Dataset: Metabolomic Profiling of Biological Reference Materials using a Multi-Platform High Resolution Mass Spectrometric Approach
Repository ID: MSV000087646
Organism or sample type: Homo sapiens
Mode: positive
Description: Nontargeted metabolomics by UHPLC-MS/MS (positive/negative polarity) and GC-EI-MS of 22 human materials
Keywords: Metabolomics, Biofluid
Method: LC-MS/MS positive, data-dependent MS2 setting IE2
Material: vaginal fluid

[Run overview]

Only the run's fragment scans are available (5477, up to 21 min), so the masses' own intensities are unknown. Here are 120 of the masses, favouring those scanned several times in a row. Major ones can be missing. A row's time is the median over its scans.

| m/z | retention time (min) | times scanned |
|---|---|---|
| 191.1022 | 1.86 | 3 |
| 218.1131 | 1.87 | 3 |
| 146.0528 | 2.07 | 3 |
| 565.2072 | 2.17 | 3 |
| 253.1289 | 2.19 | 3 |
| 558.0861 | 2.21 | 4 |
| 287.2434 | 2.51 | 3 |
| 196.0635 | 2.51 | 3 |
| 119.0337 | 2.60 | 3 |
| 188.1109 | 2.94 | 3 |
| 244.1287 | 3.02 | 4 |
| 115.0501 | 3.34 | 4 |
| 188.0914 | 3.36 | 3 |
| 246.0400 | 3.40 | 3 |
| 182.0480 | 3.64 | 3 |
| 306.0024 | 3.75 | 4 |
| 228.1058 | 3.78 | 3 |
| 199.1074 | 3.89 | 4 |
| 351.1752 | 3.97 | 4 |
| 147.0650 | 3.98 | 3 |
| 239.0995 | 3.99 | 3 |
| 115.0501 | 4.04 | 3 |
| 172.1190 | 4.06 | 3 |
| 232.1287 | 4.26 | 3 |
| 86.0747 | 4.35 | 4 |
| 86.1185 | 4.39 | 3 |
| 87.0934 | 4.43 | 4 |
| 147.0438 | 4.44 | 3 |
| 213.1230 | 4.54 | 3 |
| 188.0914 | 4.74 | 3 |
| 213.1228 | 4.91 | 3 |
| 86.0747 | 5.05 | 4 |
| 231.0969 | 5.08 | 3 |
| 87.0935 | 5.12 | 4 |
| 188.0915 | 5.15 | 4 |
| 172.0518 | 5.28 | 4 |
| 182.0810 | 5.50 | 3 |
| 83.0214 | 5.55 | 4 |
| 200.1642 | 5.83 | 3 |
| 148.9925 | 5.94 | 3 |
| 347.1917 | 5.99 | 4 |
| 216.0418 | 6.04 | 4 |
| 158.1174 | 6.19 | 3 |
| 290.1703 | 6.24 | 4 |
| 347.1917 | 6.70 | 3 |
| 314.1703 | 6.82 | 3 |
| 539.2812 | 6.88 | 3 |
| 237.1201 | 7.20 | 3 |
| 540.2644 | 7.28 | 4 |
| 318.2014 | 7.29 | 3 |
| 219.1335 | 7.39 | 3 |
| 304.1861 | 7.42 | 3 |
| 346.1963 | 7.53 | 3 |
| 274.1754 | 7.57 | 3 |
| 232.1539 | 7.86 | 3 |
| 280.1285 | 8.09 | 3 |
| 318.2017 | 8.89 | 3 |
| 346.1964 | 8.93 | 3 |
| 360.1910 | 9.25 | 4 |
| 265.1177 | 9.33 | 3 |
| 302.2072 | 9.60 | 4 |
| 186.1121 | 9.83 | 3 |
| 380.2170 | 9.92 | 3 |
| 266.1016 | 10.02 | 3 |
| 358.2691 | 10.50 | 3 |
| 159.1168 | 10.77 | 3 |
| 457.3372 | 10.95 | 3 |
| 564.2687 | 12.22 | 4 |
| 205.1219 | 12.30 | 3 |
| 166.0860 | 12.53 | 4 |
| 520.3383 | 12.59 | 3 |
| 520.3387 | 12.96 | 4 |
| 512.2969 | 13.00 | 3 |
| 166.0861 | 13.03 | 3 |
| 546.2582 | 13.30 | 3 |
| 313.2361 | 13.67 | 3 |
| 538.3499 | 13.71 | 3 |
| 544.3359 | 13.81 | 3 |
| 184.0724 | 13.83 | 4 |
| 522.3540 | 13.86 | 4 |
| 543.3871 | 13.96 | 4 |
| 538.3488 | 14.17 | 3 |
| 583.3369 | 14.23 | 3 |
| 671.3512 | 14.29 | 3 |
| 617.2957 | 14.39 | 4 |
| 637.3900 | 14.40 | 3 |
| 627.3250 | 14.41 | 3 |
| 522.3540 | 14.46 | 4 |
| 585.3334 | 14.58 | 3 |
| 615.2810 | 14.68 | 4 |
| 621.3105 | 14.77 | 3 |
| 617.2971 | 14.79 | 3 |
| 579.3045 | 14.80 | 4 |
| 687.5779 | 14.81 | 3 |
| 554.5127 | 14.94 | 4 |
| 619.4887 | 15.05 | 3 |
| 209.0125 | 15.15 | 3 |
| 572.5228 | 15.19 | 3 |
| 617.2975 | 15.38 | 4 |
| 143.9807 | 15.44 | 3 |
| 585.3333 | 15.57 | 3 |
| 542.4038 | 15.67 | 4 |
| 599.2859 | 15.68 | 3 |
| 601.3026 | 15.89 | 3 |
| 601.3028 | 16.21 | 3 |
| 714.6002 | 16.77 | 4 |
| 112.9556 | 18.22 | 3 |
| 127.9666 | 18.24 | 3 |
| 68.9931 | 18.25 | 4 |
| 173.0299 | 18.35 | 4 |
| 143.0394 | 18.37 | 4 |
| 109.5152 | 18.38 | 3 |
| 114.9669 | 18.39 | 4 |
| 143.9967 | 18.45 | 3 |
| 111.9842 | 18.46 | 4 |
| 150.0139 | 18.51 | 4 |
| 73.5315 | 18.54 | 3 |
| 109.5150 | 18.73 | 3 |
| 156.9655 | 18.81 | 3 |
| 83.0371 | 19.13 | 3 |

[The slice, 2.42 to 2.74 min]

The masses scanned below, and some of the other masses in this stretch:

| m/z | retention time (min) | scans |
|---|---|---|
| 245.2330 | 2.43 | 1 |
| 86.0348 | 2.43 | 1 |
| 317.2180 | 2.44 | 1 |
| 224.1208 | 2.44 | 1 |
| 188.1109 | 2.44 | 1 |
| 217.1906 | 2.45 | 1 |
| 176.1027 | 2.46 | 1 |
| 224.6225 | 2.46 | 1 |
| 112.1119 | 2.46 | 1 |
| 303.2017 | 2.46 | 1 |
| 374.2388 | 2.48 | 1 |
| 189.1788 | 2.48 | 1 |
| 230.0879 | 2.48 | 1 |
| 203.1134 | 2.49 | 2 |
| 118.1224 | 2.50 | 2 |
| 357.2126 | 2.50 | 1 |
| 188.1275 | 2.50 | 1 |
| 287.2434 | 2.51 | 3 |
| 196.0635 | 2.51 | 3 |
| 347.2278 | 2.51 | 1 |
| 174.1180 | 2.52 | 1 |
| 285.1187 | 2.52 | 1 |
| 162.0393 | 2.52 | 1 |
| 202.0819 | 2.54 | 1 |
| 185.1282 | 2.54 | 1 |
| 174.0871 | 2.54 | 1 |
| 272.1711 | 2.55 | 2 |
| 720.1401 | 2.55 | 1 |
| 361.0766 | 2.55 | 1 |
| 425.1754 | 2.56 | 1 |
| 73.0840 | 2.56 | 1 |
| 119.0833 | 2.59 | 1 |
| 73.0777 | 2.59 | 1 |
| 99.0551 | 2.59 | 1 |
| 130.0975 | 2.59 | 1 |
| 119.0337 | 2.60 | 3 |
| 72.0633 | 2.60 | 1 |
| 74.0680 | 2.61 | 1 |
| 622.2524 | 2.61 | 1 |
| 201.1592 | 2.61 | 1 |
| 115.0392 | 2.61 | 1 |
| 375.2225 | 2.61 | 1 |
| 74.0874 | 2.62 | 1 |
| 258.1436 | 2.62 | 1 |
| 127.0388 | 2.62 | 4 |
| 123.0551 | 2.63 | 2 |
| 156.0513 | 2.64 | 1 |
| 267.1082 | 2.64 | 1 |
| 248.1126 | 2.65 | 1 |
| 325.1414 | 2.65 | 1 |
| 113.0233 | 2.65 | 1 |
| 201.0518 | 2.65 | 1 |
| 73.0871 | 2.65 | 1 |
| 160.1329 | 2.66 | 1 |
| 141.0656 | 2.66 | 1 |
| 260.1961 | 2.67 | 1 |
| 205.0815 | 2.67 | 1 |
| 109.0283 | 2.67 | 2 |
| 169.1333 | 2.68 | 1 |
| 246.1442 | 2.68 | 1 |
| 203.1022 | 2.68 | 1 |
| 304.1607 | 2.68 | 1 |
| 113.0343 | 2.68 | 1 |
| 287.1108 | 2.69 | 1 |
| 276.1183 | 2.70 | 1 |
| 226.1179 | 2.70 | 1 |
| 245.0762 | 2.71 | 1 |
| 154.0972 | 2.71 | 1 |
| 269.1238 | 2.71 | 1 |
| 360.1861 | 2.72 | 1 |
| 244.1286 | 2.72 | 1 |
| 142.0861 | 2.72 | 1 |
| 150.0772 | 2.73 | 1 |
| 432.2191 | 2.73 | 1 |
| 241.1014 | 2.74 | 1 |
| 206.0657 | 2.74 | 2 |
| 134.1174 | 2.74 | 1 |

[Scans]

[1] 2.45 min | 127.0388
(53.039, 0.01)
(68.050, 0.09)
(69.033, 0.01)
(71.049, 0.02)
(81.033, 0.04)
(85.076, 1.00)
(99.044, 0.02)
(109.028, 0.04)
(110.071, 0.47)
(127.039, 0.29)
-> Ion formula C6H7O3+; adduct and structure open. This scan alone may not settle the call. Some main peaks are unassigned, so the spectrum may be mixed.

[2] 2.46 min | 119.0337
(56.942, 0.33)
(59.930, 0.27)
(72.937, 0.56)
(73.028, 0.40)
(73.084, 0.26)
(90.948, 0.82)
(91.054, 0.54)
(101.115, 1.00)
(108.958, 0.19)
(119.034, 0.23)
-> C4H7O4+; most likely C4H6O4 as [M+H]+. No structure assigned.

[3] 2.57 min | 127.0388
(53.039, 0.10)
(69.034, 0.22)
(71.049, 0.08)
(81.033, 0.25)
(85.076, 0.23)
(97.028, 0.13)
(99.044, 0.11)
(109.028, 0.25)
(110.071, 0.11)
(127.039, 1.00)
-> Ion formula C6H7O3+; adduct and structure open. Estimated probability 1.00.
Peak formulas, by exact mass: 53.039 = C4H5+ (C2H2O3 lost) | 69.034 = C4H5O+ (C2H2O2 lost) | 71.049 = C4H7O+ (C2O2 lost) | 81.033 = C5H5O+ (CH2O2 lost) | 97.028 = C5H5O2+ (CH2O lost) | 99.044 = C5H7O2+ (CO lost) | 109.028 = C6H5O2+ (H2O lost) | 127.039 = C6H7O3+ precursor

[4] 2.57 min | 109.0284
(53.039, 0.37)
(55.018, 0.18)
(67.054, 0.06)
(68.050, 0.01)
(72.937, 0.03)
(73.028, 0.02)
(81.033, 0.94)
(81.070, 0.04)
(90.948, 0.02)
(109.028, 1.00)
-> Ion formula C6H5O2+; adduct and structure open. Estimated probability 1.00.
Chance of each structure: 1,4-benzoquinone, O=C1C=CC(=O)C=C1 as [M+H]+, p=0.27 | 5-Hydroxymethyl-2-furancarboxaldehyde, O=Cc1ccc(CO)o1 as [M+H-H2O]+, p=0.10 | 1,2-Benzoquinone, O=C1C=CC=CC1=O as [M+H]+, p=0.06 | other, p=0.57
Peak formulas, by exact mass: 53.039 = C4H5+ (C2O2 lost) | 55.018 = C3H3O+ (C3H2O lost) | 81.033 = C5H5O+ (CO lost) | 109.028 = C6H5O2+ precursor

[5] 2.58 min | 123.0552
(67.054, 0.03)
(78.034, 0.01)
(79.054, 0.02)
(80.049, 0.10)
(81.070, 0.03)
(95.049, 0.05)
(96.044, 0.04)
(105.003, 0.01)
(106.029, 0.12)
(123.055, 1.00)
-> Ion formula C6H7N2O+; adduct and structure open. Estimated probability 1.00. Class: Pyridines and derivatives.
Peak formulas, by exact mass: 67.054 = C5H7+ (CN2O lost) | 78.034 = C5H4N+ (CH3NO lost) | 80.049 = C5H6N+ (HNCO lost) | 96.044 = C5H6NO+ (HCN lost) | 106.029 = C6H4NO+ (NH3 lost) | 123.055 = C6H7N2O+ precursor

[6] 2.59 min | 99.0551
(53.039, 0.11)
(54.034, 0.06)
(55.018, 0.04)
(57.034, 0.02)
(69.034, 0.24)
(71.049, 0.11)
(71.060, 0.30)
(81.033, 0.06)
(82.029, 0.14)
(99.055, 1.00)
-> Ion formula C4H7N2O+; adduct and structure open. Estimated probability 1.00.
Peak formulas, by exact mass: 54.034 = C3H4N+ (CH3NO lost) | 55.018 = C3H3O+ (CH4N2 lost) | 57.034 = C3H5O+ (CH2N2 lost) | 71.060 = C3H7N2+ (CO lost) | 82.029 = C4H4NO+ (NH3 lost) | 99.055 = C4H7N2O+ precursor

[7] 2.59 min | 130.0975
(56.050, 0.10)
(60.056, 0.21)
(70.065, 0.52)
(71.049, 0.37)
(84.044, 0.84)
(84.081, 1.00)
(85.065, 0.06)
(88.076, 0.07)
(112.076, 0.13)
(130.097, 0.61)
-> Ion formula C5H12N3O+; adduct and structure open. Estimated probability 0.98.
Chance of each structure for C5H11N3O [M+H]+: 4-guanidinobutanal, N=C(N)NCCCC=O, p=0.24 | 2-hydroxypyrrolidine-1-carboximidamide, N=C(N)N1CCCC1O, p=0.04 | other, p=0.72
Peak formulas, by exact mass: 56.050 = C3H6N+ (C2H6N2O lost) | 70.065 = C4H8N+ (CH4N2O lost) | 71.049 = C4H7O+ (CH5N3 lost) | 84.044 = C4H6NO+ (CH6N2 lost) | 88.076 = C4H10NO+ (CH2N2 lost) | 130.097 = C5H12N3O+ precursor

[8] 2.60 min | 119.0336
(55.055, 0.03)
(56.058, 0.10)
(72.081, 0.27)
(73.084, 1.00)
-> Ion formula C4H7O4+; adduct and structure open. This scan alone may not settle the call. Some main peaks are unassigned, so the spectrum may be mixed.

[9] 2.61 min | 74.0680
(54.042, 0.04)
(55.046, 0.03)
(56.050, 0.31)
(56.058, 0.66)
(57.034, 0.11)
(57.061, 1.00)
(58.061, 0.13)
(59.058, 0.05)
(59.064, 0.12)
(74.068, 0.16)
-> Ion formula C4H9O+; adduct and structure open. The selected precursor is its M+1 isotope peak.

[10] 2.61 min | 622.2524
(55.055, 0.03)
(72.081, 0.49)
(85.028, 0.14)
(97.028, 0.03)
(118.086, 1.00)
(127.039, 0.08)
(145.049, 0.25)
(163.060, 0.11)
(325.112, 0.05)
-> Small ions: 163.060 C6H11O5+, 145.049 C6H9O4+, 127.039 C6H7O3+, 118.086 C5H12NO2+, 85.028 C4H5O2+, 72.081 C4H10N+. Ranked ion formulas (unconfirmed): C23H44NO18+ 0.12.

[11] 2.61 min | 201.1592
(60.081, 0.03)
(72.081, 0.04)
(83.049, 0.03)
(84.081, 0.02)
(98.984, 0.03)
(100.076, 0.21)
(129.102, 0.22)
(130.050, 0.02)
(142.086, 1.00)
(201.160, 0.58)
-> Ion formula C10H21N2O2+; adduct and structure open. Estimated probability 0.98.
Chance of each structure for C10H21N2O2 [M]+: CC(=O)CC(C[N+](C)(C)C)NC(C)=O (in silico), p=0.14 | CC(=O)NC(=O)CCCC[N+](C)(C)C (in silico), p=0.05 | other, p=0.81
Peak formulas, by exact mass: 72.081 = C4H10N+ (C6H11NO2 lost) | 100.076 = C5H10NO+ (C5H11NO lost) | 129.102 = C6H13N2O+ (C4H8O lost) | 142.086 = C7H12NO2+ (C3H9N lost) | 201.160 = C10H21N2O2+ precursor

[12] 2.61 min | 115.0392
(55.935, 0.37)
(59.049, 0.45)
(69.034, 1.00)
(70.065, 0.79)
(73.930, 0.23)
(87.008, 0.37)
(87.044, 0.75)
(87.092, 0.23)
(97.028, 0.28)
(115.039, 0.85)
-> Mass differences fit H2O to 97.028, CO to 87.044, C2H4 to 87.008, CH2O2 to 69.034. Small ions: 97.028 C5H5O2+, 87.044 C4H7O2+, 87.008 C3H3O3+, 69.034 C4H5O+, 59.049 C3H7O+.

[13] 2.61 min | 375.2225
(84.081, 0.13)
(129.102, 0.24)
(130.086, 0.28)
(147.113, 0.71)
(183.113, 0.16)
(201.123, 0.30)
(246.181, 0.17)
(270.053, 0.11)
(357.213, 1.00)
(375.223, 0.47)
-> C16H31N4O6+; most likely C16H30N4O6 as [M+H]+. No structure assigned. Estimated probability 0.99.
Chance of each structure for C16H30N4O6 [M+H]+: glutamylvalyllysine, CC(C)C(NC(=O)C(N)CCC(=O)O)C(=O)NC(CCCCN)C(=O)O, p=0.48 | other, p=0.52
Peak formulas, by exact mass: 84.081 = C5H10N+ | 129.102 = C6H13N2O+ | 130.086 = C6H12NO2+ | 147.113 = C6H15N2O2+ | 183.113 = C9H15N2O2+ (C7H16N2O4 lost) | 201.123 = C9H17N2O3+ (C7H14N2O3 lost) | 246.181 = C11H24N3O3+ (C5H7NO3 lost) | 357.213 = C16H29N4O5+ (H2O lost) | 375.223 = C16H31N4O6+ precursor

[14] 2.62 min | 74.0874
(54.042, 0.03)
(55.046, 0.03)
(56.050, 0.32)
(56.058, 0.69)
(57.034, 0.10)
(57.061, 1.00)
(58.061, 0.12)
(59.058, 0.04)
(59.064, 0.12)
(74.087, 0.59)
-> Ion formula C4H10N+; adduct and structure open. The selected precursor is its M+2 isotope peak.

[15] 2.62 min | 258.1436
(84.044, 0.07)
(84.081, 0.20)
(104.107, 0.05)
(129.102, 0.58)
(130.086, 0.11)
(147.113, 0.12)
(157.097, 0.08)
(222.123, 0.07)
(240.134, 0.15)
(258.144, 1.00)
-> Ion formula C11H20N3O4+; adduct and structure open. Estimated probability 1.00. Class: Carboxylic acids and derivatives.
Peak formulas, by exact mass: 84.044 = C4H6NO+ (C7H14N2O3 lost) | 84.081 = C5H10N+ (C6H10N2O4 lost) | 104.107 = C5H14NO+ (C6H6N2O3 lost) | 129.102 = C6H13N2O+ (C5H7NO3 lost) | 130.086 = C6H12NO2+ (C5H8N2O2 lost) | 147.113 = C6H15N2O2+ (C5H5NO2 lost) | 157.097 = C7H13N2O2+ (C4H7NO2 lost) | 222.123 = C11H16N3O2+ (2 H2O lost) | 240.134 = C11H18N3O3+ (H2O lost) | 258.144 = C11H20N3O4+ precursor

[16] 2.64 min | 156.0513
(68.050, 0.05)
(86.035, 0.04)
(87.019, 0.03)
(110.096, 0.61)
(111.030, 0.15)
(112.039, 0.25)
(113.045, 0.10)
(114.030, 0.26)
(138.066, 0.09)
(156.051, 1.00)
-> C4H6N5O2+; most likely C4H5N5O2 as [M+H]+. No structure assigned.

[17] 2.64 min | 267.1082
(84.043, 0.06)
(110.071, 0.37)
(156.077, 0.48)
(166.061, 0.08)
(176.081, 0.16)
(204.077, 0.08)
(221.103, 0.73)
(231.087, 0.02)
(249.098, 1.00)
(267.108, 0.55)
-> Tentatively O=C1CCC(C(=O)NC(Cc2cnc[nH]2)C(=O)O)N1 or a related isomer (C11H14N4O4, [M+H]+). Estimated probability 0.59.
Peak formulas, by exact mass: 110.071 = C5H8N3+ (C6H7NO4 lost) | 156.077 = C6H10N3O2+ (C5H5NO2 lost) | 166.061 = C7H8N3O2+ (C4H7NO2 lost) | 176.081 = C9H10N3O+ (C2H5NO3 lost) | 204.077 = C10H10N3O2+ (CH5NO2 lost) | 221.103 = C10H13N4O2+ (CH2O2 lost) | 249.098 = C11H13N4O3+ (H2O lost) | 267.108 = C11H15N4O4+ precursor

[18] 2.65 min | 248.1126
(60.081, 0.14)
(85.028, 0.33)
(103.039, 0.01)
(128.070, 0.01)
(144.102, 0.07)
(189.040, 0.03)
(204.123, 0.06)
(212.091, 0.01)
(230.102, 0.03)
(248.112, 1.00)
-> Malonylcarnitine, C10H17NO6, [M+H]+, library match (level 2). SMILES C[N+](C)(C)CC(CC(=O)[O-])OC(=O)CC(=O)O Shorthand CAR 3:1;O2. Belongs to Lipids and lipid-like molecules / Fatty Acyls.
Peak formulas, by exact mass: 60.081 = C3H10N+ protonated trimethylamine | 85.028 = C4H5O2+ acylcarnitine marker | 144.102 = C7H14NO2+ from *C(CC(=O)[O-])C[N+](C)(C)C | 204.123 = C9H18NO4+ (CO2 lost) | 248.112 = C10H18NO6+ precursor

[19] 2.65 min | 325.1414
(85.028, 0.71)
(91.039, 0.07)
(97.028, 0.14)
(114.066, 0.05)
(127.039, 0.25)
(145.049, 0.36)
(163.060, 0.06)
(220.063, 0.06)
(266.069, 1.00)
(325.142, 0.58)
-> Mass differences fit C3H9N to 266.069. Ranked ion formulas (unconfirmed): C12H25N2O6S+ 0.70. If right, neutral C12H24N2O6S, [M+H]+. If C12H25N2O6S+: peaks explained: 266.069 C9H16NO6S+, 220.063 C8H14NO4S+, 163.060 C6H11O5+, 145.049 C6H9O4+, 127.039 C6H7O3+, 97.028 C5H5O2+, 91.039 C3H7O3+, 85.028 C4H5O2+.

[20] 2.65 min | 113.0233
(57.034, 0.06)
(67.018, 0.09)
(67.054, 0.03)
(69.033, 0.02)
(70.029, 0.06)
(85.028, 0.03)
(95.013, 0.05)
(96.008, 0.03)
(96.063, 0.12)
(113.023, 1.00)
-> Mass differences fit H2O to 95.013, CO to 85.028, CO2 to 69.033, CH2O2 to 67.018. Small ions: 95.013 C5H3O2+, 85.028 C4H5O2+, 69.033 C4H5O+, 67.018 C4H3O+, 57.034 C3H5O+.

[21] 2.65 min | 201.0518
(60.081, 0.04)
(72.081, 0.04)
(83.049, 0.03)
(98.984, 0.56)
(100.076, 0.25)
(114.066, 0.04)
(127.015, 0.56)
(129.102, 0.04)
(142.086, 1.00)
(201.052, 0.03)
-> Best ion formula, uncertain: C5H14O6P+.

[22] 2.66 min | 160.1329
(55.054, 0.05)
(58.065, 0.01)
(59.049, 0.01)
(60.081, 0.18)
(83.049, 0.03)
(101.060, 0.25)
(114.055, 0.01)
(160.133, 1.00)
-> Ion formula C8H18NO2+; adduct and structure open. Estimated probability 1.00.
Peak formulas, by exact mass: 55.054 = C4H7+ (C4H11NO2 lost) | 60.081 = C3H10N+ (C5H8O2 lost) | 83.049 = C5H7O+ | 101.060 = C5H9O2+ (C3H9N lost) | 160.133 = C8H18NO2+ precursor

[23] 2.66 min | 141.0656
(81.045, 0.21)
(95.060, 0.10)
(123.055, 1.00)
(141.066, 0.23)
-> [M+H]+ of C6H8N2O2; best candidate, uncertain: imidazole propionate, O=C(O)CCc1c[nH]cn1. Estimated probability 0.53. Class: Azoles.
Chance of each structure for C6H8N2O2 [M+H]+: imidazole propionate, O=C(O)CCc1c[nH]cn1, p=0.53 | 2-(1,2-dihydropyrazin-2-yl)acetic acid, O=C(O)CC1C=NC=CN1, p=0.05 | other, p=0.42
Peak formulas, by exact mass: 81.045 = C4H5N2+ (C2H4O2 lost) | 95.060 = C5H7N2+ (CH2O2 lost) | 123.055 = C6H7N2O+ (H2O lost) | 141.066 = C6H9N2O2+ precursor

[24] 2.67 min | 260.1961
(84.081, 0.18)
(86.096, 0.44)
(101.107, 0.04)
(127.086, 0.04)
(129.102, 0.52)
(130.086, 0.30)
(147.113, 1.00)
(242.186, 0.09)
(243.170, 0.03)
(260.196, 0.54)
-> C12H26N3O3+; most likely C12H25N3O3 as [M+H]+. No structure assigned. Estimated probability 1.00. Class: Carboxylic acids and derivatives.
Chance of each structure for C12H25N3O3 [M+H]+: isoleucyl-lysine, CCC(C)C(N)C(=O)NC(CCCCN)C(=O)O, p=0.20 | leucyllysine, CC(C)CC(N)C(=O)NC(CCCCN)C(=O)O, p=0.12 | other, p=0.68
Peak formulas, by exact mass: 84.081 = C5H10N+ (C7H16N2O3 lost) | 86.096 = C5H12N+ (C7H14N2O3 lost) | 127.086 = C6H11N2O+ (C6H15NO2 lost) | 129.102 = C6H13N2O+ (C6H13NO2 lost) | 130.086 = C6H12NO2+ (C6H14N2O lost) | 147.113 = C6H15N2O2+ (C6H11NO lost) | 242.186 = C12H24N3O2+ (H2O lost) | 260.196 = C12H26N3O3+ precursor

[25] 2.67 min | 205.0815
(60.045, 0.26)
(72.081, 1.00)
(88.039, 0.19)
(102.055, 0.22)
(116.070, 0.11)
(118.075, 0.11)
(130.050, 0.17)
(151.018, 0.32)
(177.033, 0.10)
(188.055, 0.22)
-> C7H13N2O5+; most likely C7H12N2O5 as [M+H]+. No structure assigned. Estimated probability 0.81. Class: Carboxylic acids and derivatives.
Peak formulas, by exact mass: 60.045 = C2H6NO+ (C5H7NO4 lost) | 72.081 = C4H10N+ (C3H3NO5 lost) | 88.039 = C3H6NO2+ (C4H7NO3 lost) | 102.055 = C4H8NO2+ (C3H5NO3 lost) | 116.070 = C5H10NO2+ (C2H3NO3 lost) | 130.050 = C5H8NO3+ (C2H5NO2 lost) | 188.055 = C7H10NO5+ (NH3 lost)

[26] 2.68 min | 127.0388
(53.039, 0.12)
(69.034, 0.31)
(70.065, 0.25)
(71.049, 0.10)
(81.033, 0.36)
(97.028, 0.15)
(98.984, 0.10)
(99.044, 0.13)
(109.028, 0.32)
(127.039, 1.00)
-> Mass differences fit H2O to 109.028, CO to 99.044, CH2O to 97.028, CH2O2 to 81.033. Small ions: 109.028 C6H5O2+, 99.044 C5H7O2+, 97.028 C5H5O2+, 81.033 C5H5O+, 71.049 C4H7O+, 69.034 C4H5O+, 53.039 C4H5+.

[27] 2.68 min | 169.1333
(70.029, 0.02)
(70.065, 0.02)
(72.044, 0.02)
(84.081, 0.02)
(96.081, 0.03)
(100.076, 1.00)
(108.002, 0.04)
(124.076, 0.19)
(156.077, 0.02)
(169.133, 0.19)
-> Ion formula C9H17N2O+; adduct and structure open. Estimated probability 0.96.
Peak formulas, by exact mass: 100.076 = C5H10NO+ (C4H7N lost) | 124.076 = C7H10NO+ (C2H7N lost) | 169.133 = C9H17N2O+ precursor

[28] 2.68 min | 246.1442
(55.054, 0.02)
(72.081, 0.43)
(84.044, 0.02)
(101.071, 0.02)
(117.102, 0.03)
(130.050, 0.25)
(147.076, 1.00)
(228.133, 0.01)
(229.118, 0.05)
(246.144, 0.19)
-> Tentatively H-Val-Gln-OH, CC(C)C(N)C(=O)NC(CCC(N)=O)C(=O)O or a related isomer (C10H19N3O4, [M+H]+). Estimated probability 0.65. Class: Carboxylic acids and derivatives.
Peak formulas, by exact mass: 72.081 = C4H10N+ (C6H10N2O4 lost) | 130.050 = C5H8NO3+ (C5H12N2O lost) | 147.076 = C5H11N2O3+ (C5H9NO lost) | 229.118 = C10H17N2O4+ (NH3 lost) | 246.144 = C10H20N3O4+ precursor

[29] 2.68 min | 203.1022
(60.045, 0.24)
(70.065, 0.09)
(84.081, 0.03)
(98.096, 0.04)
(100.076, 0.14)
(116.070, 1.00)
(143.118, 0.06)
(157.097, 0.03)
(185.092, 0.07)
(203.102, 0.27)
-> Tentatively Ser-Pro, NC(CO)C(=O)N1CCCC1C(=O)O or a related isomer (C8H14N2O4, [M+H]+). Estimated probability 0.69. Class: Carboxylic acids and derivatives.
Peak formulas, by exact mass: 60.045 = C2H6NO+ (C6H9NO3 lost) | 70.065 = C4H8N+ (C4H7NO4 lost) | 100.076 = C5H10NO+ (C3H5NO3 lost) | 116.070 = C5H10NO2+ (C3H5NO2 lost) | 185.092 = C8H13N2O3+ (H2O lost) | 203.102 = C8H15N2O4+ precursor

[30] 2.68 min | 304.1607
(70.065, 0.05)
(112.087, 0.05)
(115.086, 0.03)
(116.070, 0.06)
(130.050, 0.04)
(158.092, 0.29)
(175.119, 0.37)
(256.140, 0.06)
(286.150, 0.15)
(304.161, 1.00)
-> Ion formula C11H22N5O5+; adduct and structure open. Estimated probability 0.97. Class: Carboxylic acids and derivatives.
Peak formulas, by exact mass: 70.065 = C4H8N+ | 112.087 = C5H10N3+ (C6H12N2O5 lost) | 115.086 = C5H11N2O+ (C6H11N3O4 lost) | 116.070 = C5H10NO2+ (C6H12N4O3 lost) | 130.050 = C5H8NO3+ (C6H14N4O2 lost) | 158.092 = C6H12N3O2+ (C5H10N2O3 lost) | 175.119 = C6H15N4O2+ (C5H7NO3 lost) | 256.140 = C10H18N5O3+ (CH4O2 lost) | 286.150 = C11H20N5O4+ (H2O lost) | 304.161 = C11H22N5O5+ precursor

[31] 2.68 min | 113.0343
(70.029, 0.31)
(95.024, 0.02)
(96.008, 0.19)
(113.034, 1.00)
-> [M+H]+ of C4H4N2O2, probably Uracil, O=c1cc[nH]c(=O)[nH]1. Estimated probability 0.80. Class: Diazines.
Chance of each structure for C4H4N2O2 [M+H]+: Uracil, O=c1cc[nH]c(=O)[nH]1, p=0.80 | other, p=0.20
Peak formulas, by exact mass: 70.029 = C3H4NO+ (HNCO lost) | 95.024 = C4H3N2O+ (H2O lost) | 96.008 = C4H2NO2+ (NH3 lost) | 113.034 = C4H5N2O2+ precursor

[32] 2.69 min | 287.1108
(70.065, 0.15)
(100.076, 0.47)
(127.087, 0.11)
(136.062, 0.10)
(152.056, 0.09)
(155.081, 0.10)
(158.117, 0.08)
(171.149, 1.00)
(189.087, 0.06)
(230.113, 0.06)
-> Small ions: 155.081 C7H11N2O2+, 136.062 C5H6N5+, 127.087 C6H11N2O+, 100.076 C5H10NO+, 70.065 C4H8N+.

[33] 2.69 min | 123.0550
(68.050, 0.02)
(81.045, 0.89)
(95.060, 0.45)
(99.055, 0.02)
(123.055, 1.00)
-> [M+H-H2O]+ of C6H8N2O2, probably imidazole propionate, O=C(O)CCc1c[nH]cn1. Estimated probability 0.81. Class: Azoles.
Chance of each structure for C6H8N2O2 [M+H-H2O]+: imidazole propionate, O=C(O)CCc1c[nH]cn1, p=0.81 | other, p=0.19
Peak formulas, by exact mass: 81.045 = C4H5N2+ (C2H2O lost) | 95.060 = C5H7N2+ (CO lost) | 123.055 = C6H7N2O+ precursor

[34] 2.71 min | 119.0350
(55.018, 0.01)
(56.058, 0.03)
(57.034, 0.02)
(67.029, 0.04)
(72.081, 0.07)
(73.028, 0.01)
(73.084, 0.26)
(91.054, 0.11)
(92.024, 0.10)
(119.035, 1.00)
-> Ion formula C5H3N4+; adduct and structure open. This ion alone may not settle the call.

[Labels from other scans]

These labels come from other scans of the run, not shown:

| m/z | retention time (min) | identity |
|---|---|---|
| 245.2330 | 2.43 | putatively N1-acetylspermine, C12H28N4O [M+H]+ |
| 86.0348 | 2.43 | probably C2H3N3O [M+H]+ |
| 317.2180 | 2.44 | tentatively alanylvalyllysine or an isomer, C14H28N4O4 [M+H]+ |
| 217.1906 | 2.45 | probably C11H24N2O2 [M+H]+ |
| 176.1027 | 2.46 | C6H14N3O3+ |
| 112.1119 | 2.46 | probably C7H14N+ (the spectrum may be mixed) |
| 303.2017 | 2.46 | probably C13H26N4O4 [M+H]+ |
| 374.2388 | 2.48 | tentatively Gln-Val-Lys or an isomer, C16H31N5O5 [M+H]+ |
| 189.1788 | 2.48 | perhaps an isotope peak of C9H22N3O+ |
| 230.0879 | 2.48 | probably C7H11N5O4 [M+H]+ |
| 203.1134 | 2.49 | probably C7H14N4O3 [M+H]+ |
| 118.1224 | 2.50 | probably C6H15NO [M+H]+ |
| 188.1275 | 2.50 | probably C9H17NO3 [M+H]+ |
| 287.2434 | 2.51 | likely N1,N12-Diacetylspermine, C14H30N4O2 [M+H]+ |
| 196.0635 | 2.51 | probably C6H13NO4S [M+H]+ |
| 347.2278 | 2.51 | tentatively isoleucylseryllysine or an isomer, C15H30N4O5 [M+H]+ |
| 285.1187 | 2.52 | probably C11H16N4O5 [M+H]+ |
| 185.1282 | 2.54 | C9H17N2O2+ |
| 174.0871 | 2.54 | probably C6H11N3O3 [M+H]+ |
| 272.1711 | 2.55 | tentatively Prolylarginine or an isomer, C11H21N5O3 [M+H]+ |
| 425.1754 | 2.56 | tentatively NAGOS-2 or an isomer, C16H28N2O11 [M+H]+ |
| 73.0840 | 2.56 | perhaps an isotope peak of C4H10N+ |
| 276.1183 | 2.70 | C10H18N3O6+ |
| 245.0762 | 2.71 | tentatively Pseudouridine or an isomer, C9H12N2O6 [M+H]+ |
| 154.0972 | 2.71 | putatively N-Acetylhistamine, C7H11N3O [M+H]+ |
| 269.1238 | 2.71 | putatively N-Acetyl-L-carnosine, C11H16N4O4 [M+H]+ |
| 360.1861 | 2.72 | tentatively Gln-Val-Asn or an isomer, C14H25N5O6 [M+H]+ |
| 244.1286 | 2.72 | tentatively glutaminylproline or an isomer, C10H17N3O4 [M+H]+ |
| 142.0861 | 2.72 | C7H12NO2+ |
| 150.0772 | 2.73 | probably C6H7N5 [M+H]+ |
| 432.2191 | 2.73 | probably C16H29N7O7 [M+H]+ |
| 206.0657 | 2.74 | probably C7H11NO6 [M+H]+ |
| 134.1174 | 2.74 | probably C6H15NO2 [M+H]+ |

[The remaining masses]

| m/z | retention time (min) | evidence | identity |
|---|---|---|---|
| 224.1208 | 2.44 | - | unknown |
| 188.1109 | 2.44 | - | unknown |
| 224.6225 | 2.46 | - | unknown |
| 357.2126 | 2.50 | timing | probably [M+H-NH3]+ of the molecule that gives 374.2388 (tentatively Gln-Val-Lys or an isomer) |
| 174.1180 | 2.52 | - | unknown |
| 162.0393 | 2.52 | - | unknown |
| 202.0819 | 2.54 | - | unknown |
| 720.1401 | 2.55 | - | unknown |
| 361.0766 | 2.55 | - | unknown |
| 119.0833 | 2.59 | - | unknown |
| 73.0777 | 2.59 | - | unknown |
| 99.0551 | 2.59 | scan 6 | C4H7N2O+ |
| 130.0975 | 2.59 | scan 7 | C5H12N3O+ |
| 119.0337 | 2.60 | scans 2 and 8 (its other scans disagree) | probably C4H6O4 [M+H]+ |
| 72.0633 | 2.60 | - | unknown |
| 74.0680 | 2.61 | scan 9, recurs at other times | perhaps an isotope peak of C4H9O+ (perhaps background, or a peak's tail) |
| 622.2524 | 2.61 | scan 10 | unknown |
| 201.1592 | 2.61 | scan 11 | C10H21N2O2+ |
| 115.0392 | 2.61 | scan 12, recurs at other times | unknown (perhaps background, or a peak's tail) |
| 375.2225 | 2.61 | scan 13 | probably C16H30N4O6 [M+H]+ |
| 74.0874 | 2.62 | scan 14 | perhaps an isotope peak of C4H10N+ |
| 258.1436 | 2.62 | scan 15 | C11H20N3O4+ |
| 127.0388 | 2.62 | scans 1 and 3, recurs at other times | probably C6H7O3+ (the spectrum may be mixed) (perhaps background, or a peak's tail) |
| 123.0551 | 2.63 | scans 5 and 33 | likely imidazole propionate, C6H8N2O2 [M+H-H2O]+ |
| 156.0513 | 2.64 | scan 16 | probably C4H5N5O2 [M+H]+ |
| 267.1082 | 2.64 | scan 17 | tentatively O=C1CCC(C(=O)NC(Cc2cnc[nH]2)C(=O)O)N1 or an isomer, C11H14N4O4 [M+H]+ |
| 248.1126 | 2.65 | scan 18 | putatively Malonylcarnitine, C10H17NO6 [M+H]+ |
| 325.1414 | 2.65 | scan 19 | unknown |
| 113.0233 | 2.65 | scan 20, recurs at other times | unknown (perhaps background, or a peak's tail) |
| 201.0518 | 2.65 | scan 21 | tentatively C5H14O6P+ |
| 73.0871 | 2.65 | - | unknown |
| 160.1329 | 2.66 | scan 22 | C8H18NO2+ |
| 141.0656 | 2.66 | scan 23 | tentatively imidazole propionate, C6H8N2O2 [M+H]+ |
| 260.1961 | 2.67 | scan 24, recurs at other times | probably C12H25N3O3 [M+H]+ (perhaps background, or a peak's tail) |
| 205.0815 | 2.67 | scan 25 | probably C7H12N2O5 [M+H]+ |
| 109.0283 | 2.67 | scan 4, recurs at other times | C6H5O2+ (perhaps background, or a peak's tail) |
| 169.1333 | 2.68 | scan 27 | C9H17N2O+ |
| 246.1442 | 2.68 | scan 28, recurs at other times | tentatively H-Val-Gln-OH or an isomer, C10H19N3O4 [M+H]+ (perhaps background, or a peak's tail) |
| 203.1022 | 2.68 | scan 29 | tentatively Ser-Pro or an isomer, C8H14N2O4 [M+H]+ |
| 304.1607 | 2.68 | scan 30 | C11H22N5O5+ |
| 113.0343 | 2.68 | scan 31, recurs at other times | likely Uracil, C4H4N2O2 [M+H]+ (perhaps background, or a peak's tail) |
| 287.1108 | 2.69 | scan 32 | unknown |
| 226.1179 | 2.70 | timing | probably [M+H-H2O]+ of the molecule that gives 244.1286 (tentatively glutaminylproline or an isomer) |
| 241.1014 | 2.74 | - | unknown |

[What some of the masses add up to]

- At 2.48 min, 2 masses probably come from one molecule, tentatively Gln-Val-Lys or an isomer (C16H31N5O5): 374.2388 [M+H]+ and 357.2126 [M+H-NH3]+.
- At 2.72 min, 2 masses probably come from one molecule, tentatively glutaminylproline or an isomer (C10H17N3O4): 244.1286 [M+H]+ and 226.1179 [M+H-H2O]+.